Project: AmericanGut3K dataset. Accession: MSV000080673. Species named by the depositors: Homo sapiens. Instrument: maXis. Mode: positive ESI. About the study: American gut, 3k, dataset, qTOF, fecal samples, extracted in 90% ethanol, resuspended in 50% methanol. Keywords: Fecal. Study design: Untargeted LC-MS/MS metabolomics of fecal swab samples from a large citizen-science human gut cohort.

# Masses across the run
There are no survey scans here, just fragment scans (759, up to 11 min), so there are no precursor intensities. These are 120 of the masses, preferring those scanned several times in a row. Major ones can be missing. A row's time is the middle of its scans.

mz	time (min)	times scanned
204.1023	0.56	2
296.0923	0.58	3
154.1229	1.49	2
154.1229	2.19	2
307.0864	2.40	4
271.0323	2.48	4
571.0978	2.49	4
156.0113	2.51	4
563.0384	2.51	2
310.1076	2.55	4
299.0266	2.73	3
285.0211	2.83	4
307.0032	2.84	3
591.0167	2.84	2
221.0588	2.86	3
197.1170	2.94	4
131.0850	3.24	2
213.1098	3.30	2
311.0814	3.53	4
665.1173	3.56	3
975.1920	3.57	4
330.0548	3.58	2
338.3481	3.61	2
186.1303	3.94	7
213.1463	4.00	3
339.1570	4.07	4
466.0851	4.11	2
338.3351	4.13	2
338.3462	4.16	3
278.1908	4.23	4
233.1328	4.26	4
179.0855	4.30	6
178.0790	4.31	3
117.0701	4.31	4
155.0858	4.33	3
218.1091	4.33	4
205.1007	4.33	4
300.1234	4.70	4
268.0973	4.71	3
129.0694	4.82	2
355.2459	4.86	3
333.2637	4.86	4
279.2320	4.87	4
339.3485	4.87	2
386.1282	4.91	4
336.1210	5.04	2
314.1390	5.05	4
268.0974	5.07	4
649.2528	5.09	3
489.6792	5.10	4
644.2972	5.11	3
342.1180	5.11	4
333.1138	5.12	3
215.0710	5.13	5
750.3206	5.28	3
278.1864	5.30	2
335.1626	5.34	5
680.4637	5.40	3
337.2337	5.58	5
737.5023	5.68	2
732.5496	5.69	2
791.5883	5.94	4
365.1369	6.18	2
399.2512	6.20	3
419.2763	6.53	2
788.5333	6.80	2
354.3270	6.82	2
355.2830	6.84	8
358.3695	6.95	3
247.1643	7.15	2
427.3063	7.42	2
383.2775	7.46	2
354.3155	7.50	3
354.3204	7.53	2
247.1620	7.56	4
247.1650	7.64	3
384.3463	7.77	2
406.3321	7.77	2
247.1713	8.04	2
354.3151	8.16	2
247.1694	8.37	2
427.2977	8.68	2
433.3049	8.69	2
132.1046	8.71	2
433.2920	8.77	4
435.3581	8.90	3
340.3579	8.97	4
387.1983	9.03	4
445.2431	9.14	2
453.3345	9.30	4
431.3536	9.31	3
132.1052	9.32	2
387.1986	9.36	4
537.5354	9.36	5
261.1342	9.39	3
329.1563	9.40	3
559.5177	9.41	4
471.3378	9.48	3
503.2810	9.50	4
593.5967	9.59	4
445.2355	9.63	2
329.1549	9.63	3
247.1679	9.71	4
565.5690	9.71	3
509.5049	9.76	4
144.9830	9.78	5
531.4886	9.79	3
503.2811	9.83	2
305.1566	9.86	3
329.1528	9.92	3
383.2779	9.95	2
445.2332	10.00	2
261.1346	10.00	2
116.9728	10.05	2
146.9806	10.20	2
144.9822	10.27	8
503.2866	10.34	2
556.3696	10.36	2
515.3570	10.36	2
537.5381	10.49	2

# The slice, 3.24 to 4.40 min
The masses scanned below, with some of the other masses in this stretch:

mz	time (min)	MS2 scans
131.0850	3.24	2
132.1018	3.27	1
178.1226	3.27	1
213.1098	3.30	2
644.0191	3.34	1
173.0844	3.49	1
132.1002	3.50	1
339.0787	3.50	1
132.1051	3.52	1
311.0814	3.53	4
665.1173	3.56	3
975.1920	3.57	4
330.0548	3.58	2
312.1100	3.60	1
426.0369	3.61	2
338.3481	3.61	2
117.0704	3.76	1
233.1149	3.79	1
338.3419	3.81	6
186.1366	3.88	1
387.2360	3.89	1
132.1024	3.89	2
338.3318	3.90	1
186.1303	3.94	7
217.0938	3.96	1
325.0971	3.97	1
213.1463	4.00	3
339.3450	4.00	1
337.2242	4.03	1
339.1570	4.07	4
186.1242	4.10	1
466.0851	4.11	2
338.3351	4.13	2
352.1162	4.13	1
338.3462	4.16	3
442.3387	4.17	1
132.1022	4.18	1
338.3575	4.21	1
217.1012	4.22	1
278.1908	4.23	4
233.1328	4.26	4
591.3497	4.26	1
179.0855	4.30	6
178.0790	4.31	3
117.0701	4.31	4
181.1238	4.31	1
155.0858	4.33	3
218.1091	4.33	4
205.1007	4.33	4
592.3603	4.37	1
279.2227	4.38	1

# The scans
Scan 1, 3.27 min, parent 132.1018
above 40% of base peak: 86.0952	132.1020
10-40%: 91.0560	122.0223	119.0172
Likely formula C6H13NO2 ([M+H]+, ion C6H14NO2+). Estimated probability 0.97. Likely class: Carboxylic acids and derivatives.
Structure candidates for C6H13NO2 [M+H]+, most likely first: 0.36 Leucine, CC(C)CC(N)C(=O)O; 0.03 Isoleucine, CCC(C)C(N)C(=O)O; 0.61 not listed
Peak formulas, by exact mass: 132.1020 C6H14NO2+ (precursor); 86.0952 C5H12N+

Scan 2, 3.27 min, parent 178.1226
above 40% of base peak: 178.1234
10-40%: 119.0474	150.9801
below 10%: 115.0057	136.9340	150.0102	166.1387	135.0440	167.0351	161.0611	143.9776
Tentative composition C11H16NO+.

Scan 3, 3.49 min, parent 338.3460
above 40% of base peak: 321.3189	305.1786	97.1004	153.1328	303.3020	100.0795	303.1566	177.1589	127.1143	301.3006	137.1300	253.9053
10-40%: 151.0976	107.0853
Neutral losses: NH3 to 321.3189. Fragments with one fitting formula: 107.0853 C8H11+, 97.1004 C7H13+. No confident formula. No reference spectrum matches.

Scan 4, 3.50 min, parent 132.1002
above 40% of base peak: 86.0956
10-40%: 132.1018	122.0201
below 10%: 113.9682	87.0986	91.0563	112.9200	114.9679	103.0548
Neutral losses: CH2O2 to 86.0956. Fragments with one fitting formula: 86.0956 C5H12N+. Possible markers: 86.0956 (leucine or isoleucine immonium). No confident formula. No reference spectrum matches.

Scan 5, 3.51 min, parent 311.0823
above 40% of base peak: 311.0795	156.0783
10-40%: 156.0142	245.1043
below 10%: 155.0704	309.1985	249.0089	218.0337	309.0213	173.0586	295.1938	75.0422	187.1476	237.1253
[M+H]+ of C12H14N4O4S; best candidate, uncertain: Sulfadimethoxine, COc1cc(NS(=O)(=O)c2ccc(N)cc2)nc(OC)n1. Estimated probability 0.58. Likely class: Benzene and substituted derivatives.
Structure candidates for C12H14N4O4S [M+H]+, most likely first: 0.58 Sulfadimethoxine, COc1cc(NS(=O)(=O)c2ccc(N)cc2)nc(OC)n1; 0.24 Sulfadoxine, COc1ncnc(NS(=O)(=O)c2ccc(N)cc2)c1OC; 0.18 not listed
Peak formulas, by exact mass: 311.0795 C12H15N4O4S+ (precursor); 249.0089 C11H7NO4S+•; 245.1043 C12H13N4O2+; 218.0337 C7H10N2O4S+•; 155.0704 C8H11O3+

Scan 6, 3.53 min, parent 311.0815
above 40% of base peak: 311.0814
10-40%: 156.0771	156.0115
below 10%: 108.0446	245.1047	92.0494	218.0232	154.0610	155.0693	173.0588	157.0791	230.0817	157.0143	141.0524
[M+H]+ of Sulfadimethoxine (C12H14N4O4S); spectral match. COc1cc(NS(=O)(=O)c2ccc(N)cc2)nc(OC)n1 The isomer Sulfadoxine (COc1ncnc(NS(=O)(=O)c2ccc(N)cc2)c1OC) fits about as well. Class: Benzene and substituted derivatives.
Peak formulas, by exact mass: 311.0814 C12H15N4O4S+ (precursor); 218.0232 C6H8N3O4S+; 156.0771 C6H10N3O2+; 156.0115 C6H6NO2S+; 155.0693 C8H11O3+; 154.0610 C6H8N3O2+; 108.0446 C6H6NO+; 92.0494 C6H6N+

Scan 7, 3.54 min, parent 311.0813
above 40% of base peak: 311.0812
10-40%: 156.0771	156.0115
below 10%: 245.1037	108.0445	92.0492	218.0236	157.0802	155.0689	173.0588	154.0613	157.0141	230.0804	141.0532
C12H14N4O4S, seen as [M+H]+. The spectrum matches Sulfadimethoxine, COc1cc(NS(=O)(=O)c2ccc(N)cc2)nc(OC)n1 (MSI level 2). The spectrum does not separate it from Sulfadoxine (COc1ncnc(NS(=O)(=O)c2ccc(N)cc2)c1OC). (Benzene and substituted derivatives).
Peak formulas, by exact mass: 311.0812 C12H15N4O4S+ (precursor); 245.1037 C12H13N4O2+; 218.0236 C6H8N3O4S+; 156.0771 C6H10N3O2+; 156.0115 C6H6NO2S+; 154.0613 C6H8N3O2+; 108.0445 C6H6NO+; 92.0492 C6H6N+

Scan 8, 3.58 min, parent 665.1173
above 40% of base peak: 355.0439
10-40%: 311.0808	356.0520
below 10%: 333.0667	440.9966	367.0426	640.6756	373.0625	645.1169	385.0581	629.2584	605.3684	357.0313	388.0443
Tentative formulas, best first: C29H29O16S+ 0.35. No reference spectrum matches.

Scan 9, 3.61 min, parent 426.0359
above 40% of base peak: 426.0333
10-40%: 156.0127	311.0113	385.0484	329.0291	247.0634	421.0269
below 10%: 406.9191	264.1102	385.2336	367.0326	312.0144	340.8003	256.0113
Tentative composition C15H16N5O4S3+. This scan alone may not settle the call. Estimated probability 0.60.
Structure candidates for C15H15N5O4S3 [M+H]+, most likely first: 0.12 Cc1nnc(NS(=O)(=O)c2ccc(NS(=O)(=O)c3ccc(N)cc3)cc2)s1 (in silico); 0.88 not listed
Peak formulas, by exact mass: 426.0333 C15H16N5O4S3+ (precursor); 367.0326 C14H15N4O2S3+; 329.0291 C15H11N3O2S2+•; 311.0113 C13H13NO2S3+•; 247.0634 C11H11N4OS+

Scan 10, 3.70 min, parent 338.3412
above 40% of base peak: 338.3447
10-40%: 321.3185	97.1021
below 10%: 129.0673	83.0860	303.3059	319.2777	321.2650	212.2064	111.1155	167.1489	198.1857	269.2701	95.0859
Fragments with one fitting formula: 95.0859 C7H11+, 83.0860 C6H11+. No confident formula. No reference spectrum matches.

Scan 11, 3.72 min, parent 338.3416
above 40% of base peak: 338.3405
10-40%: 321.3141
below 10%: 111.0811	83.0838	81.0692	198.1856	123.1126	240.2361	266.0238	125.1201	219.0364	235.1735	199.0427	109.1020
Tentative composition C22H44NO+.

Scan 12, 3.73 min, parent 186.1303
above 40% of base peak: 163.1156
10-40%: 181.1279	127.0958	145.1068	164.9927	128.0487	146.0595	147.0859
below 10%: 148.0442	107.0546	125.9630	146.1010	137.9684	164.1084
No confident formula. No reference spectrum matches.

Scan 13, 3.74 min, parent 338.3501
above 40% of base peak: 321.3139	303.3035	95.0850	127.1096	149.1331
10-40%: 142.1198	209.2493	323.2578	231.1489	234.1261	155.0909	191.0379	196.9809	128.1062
Fragments with one fitting formula: 95.0850 C7H11+. No confident formula. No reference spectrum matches.

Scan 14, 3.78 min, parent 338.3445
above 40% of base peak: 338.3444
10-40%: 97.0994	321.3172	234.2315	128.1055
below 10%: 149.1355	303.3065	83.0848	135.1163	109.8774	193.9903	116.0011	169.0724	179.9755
Neutral losses: NH3 to 321.3172, H2O + NH3 to 303.3065. Fragments with one fitting formula: 135.1163 C10H15+, 83.0848 C6H11+. No confident formula. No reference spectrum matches.

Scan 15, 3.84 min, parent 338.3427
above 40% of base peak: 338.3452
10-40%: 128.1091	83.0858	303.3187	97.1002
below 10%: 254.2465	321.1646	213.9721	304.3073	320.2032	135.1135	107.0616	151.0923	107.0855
Fragments with one fitting formula: 107.0855 C8H11+, 97.1002 C7H13+, 83.0858 C6H11+. No confident formula. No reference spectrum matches.

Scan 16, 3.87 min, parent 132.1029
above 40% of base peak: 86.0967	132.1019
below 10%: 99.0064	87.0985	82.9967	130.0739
Neutral losses: CH2O2 to 86.0967. Fragments with one fitting formula: 86.0967 C5H12N+. Possible markers: 86.0967 (leucine or isoleucine immonium). No confident formula. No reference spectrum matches.

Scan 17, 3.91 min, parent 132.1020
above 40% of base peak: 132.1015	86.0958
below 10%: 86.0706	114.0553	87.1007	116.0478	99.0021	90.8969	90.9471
Likely formula C6H13NO2 ([M+H]+, ion C6H14NO2+). Estimated probability 0.93. Likely class: Carboxylic acids and derivatives. This scan alone may not settle the call.
Structure candidates for C6H13NO2 [M+H]+, most likely first: 0.47 Leucine, CC(C)CC(N)C(=O)O; 0.06 Isoleucine, CCC(C)C(N)C(=O)O; 0.47 not listed
Peak formulas, by exact mass: 132.1015 C6H14NO2+ (precursor); 86.0958 C5H12N+

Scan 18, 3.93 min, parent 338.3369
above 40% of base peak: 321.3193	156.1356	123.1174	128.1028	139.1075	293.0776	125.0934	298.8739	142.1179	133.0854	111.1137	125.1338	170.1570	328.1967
Fragments with one fitting formula: 123.1174 C9H15+. No confident formula. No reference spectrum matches.

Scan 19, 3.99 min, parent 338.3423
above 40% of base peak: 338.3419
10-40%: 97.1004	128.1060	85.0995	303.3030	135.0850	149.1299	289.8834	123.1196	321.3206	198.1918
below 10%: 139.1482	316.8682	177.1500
Tentatively the lipid FA 22:1 amide (C22H43NO, [M+H]+).

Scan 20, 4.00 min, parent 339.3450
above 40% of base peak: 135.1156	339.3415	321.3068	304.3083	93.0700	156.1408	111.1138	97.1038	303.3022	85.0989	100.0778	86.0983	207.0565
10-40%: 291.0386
Neutral losses: H2O + NH3 to 304.3083. Fragments with one fitting formula: 93.0700 C7H9+. No confident formula. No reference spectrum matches.

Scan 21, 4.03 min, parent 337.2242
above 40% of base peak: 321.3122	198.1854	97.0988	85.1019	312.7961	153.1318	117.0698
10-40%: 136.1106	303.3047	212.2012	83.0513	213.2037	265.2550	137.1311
Fragments with one fitting formula: 117.0698 C9H9+, 85.1019 C6H13+. No confident formula. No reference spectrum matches.

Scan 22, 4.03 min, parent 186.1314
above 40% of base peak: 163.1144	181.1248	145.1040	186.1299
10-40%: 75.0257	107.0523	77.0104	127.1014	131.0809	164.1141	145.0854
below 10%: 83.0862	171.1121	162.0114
Fragments with one fitting formula: 83.0862 C6H11+. No confident formula. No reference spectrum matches.

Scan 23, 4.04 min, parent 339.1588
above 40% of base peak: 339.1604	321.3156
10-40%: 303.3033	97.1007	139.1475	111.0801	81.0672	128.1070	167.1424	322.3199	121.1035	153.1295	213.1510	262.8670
Fragments with one fitting formula: 139.1475 C10H19+, 128.1070 C7H14NO+, 97.1007 C7H13+. No confident formula. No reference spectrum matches.

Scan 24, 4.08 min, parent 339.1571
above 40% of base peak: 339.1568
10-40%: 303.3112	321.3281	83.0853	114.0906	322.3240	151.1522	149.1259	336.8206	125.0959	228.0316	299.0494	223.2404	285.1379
Fragments with one fitting formula: 83.0853 C6H11+. No confident formula. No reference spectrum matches.

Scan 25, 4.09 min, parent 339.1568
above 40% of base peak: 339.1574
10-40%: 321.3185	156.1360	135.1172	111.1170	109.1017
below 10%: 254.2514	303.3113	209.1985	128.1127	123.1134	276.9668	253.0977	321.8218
Fragments with one fitting formula: 135.1172 C10H15+, 111.1170 C8H15+, 109.1017 C8H13+. No confident formula. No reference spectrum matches.

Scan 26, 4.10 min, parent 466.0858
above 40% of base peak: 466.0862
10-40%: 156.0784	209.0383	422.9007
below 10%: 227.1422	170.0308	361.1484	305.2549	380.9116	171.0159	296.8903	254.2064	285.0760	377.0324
Tentative composition C18H20N5O6S2+. This scan alone may not settle the call.

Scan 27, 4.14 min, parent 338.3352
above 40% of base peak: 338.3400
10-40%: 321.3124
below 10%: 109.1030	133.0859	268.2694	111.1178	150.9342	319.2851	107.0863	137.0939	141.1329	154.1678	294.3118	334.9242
Fragments with one fitting formula: 133.0859 C6H13O3+, 107.0863 C8H11+. Possible markers: 133.0859 (polyethylene glycol unit). No confident formula. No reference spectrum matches.

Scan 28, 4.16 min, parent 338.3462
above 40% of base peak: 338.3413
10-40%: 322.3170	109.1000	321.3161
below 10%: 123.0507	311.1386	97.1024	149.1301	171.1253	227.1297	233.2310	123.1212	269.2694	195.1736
No confident formula. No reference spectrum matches.

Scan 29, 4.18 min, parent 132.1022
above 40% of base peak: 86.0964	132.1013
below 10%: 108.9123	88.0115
Likely formula C6H13NO2 ([M+H]+, ion C6H14NO2+). Estimated probability 0.96. Likely class: Carboxylic acids and derivatives.
Peak formulas, by exact mass: 132.1013 C6H14NO2+ (precursor); 86.0964 C5H12N+

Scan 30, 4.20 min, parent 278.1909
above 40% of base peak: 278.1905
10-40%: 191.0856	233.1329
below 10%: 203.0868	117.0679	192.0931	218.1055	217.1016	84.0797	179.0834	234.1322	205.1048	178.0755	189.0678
Tentative composition C20H24N+. This scan alone may not settle the call.

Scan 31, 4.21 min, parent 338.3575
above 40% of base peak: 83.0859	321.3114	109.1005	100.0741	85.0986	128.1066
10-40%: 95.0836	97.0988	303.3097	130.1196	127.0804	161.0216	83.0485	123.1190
Fragments with one fitting formula: 109.1005 C8H13+, 83.0859 C6H11+. No confident formula. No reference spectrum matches.

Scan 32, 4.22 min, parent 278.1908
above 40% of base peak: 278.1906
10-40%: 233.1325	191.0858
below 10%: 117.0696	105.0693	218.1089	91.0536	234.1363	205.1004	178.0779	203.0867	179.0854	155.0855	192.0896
Composition C20H24N+; not identified further. Estimated probability 1.00. Likely class: Dibenzocycloheptenes.
Peak formulas, by exact mass: 278.1906 C20H24N+ (precursor); 233.1325 C18H17+; 218.1089 C17H14+•; 205.1004 C16H13+; 191.0858 C15H11+; 179.0854 C14H11+; 178.0779 C14H10+•; 155.0855 C12H11+; 117.0696 C9H9+; 105.0693 C8H9+; 91.0536 C7H7+

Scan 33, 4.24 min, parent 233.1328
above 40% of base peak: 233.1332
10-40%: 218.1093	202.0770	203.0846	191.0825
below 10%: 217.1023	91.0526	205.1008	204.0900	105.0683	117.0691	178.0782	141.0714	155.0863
Composition C18H17+; not identified further. This scan alone may not settle the call.

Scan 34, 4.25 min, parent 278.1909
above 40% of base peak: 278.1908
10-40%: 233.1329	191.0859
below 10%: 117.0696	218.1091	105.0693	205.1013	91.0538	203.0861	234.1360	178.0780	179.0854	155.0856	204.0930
[M+H]+, C20H23N, c1ccc2c(c1)C(=CCCN(C)C)c1ccccc1CC2, Amitriptyline [level 2]. (Benzenoids / Dibenzocycloheptenes).
Peak formulas, by exact mass: 278.1908 C20H24N+ (precursor); 233.1329 C18H17+; 218.1091 C17H14+•; 205.1013 C16H13+ (piece *C=C1c2ccccc2CCc2ccccc21); 204.0930 C16H12+•; 191.0859 C15H11+; 179.0854 C14H11+; 178.0780 C14H10+•; 155.0856 C12H11+; 117.0696 C9H9+; 105.0693 C8H9+; 91.0538 C7H7+ benzyl/tropylium

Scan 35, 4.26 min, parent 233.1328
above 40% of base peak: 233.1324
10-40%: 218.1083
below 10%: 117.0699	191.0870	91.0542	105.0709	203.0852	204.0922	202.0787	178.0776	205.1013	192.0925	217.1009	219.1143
Composition C18H17+; not identified further. Estimated probability 1.00.
Peak formulas, by exact mass: 233.1324 C18H17+ (precursor); 218.1083 C17H14+•; 217.1009 C17H13+; 205.1013 C16H13+; 204.0922 C16H12+•; 203.0852 C16H11+; 178.0776 C14H10+•; 117.0699 C9H9+; 91.0542 C7H7+

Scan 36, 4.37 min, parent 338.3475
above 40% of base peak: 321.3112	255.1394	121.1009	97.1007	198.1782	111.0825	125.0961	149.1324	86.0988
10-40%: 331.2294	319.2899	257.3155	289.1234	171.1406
Fragments with one fitting formula: 125.0961 C8H13O+, 121.1009 C9H13+, 97.1007 C7H13+. No confident formula. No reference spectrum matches.

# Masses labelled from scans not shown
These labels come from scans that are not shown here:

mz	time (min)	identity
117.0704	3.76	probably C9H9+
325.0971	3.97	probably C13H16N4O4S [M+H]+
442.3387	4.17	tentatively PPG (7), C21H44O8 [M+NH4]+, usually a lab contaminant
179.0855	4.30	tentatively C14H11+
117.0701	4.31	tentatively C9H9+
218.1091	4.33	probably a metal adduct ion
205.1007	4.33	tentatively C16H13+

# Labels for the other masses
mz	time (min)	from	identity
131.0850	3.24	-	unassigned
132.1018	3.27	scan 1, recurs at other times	probably C6H13NO2 [M+H]+ (perhaps background, or a peak's tail)
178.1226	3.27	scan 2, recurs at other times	tentatively C11H16NO+ (perhaps background, or a peak's tail)
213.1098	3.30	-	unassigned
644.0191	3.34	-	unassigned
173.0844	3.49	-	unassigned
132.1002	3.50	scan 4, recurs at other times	unassigned (perhaps background, or a peak's tail)
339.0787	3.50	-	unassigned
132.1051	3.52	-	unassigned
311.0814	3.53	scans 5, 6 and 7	putatively Sulfadimethoxine or an isomer, C12H14N4O4S [M+H]+, often an added standard
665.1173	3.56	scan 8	unassigned
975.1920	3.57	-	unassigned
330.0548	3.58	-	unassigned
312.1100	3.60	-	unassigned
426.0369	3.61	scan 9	tentatively C15H16N5O4S3+
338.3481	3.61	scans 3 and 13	unassigned
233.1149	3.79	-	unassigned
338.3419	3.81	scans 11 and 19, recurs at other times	tentatively FA 22:1 amide, C22H43NO [M+H]+, usually a lab contaminant (perhaps background, or a peak's tail)
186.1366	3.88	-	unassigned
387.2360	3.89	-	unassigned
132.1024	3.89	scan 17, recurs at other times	probably C6H13NO2 [M+H]+ (perhaps background, or a peak's tail)
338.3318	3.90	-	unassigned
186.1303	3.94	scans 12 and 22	unassigned
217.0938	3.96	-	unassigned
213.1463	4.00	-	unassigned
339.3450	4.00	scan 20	unassigned
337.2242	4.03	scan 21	unassigned
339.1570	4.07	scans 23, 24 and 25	unassigned
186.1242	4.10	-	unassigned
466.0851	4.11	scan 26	tentatively C18H20N5O6S2+
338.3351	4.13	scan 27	unassigned
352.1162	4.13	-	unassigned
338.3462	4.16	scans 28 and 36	unassigned
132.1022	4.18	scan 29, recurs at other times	probably C6H13NO2 [M+H]+ (perhaps background, or a peak's tail)
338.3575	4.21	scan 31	unassigned
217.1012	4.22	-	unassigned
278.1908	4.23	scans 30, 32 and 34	putatively Amitriptyline, C20H23N [M+H]+
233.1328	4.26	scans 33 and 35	probably C18H17+
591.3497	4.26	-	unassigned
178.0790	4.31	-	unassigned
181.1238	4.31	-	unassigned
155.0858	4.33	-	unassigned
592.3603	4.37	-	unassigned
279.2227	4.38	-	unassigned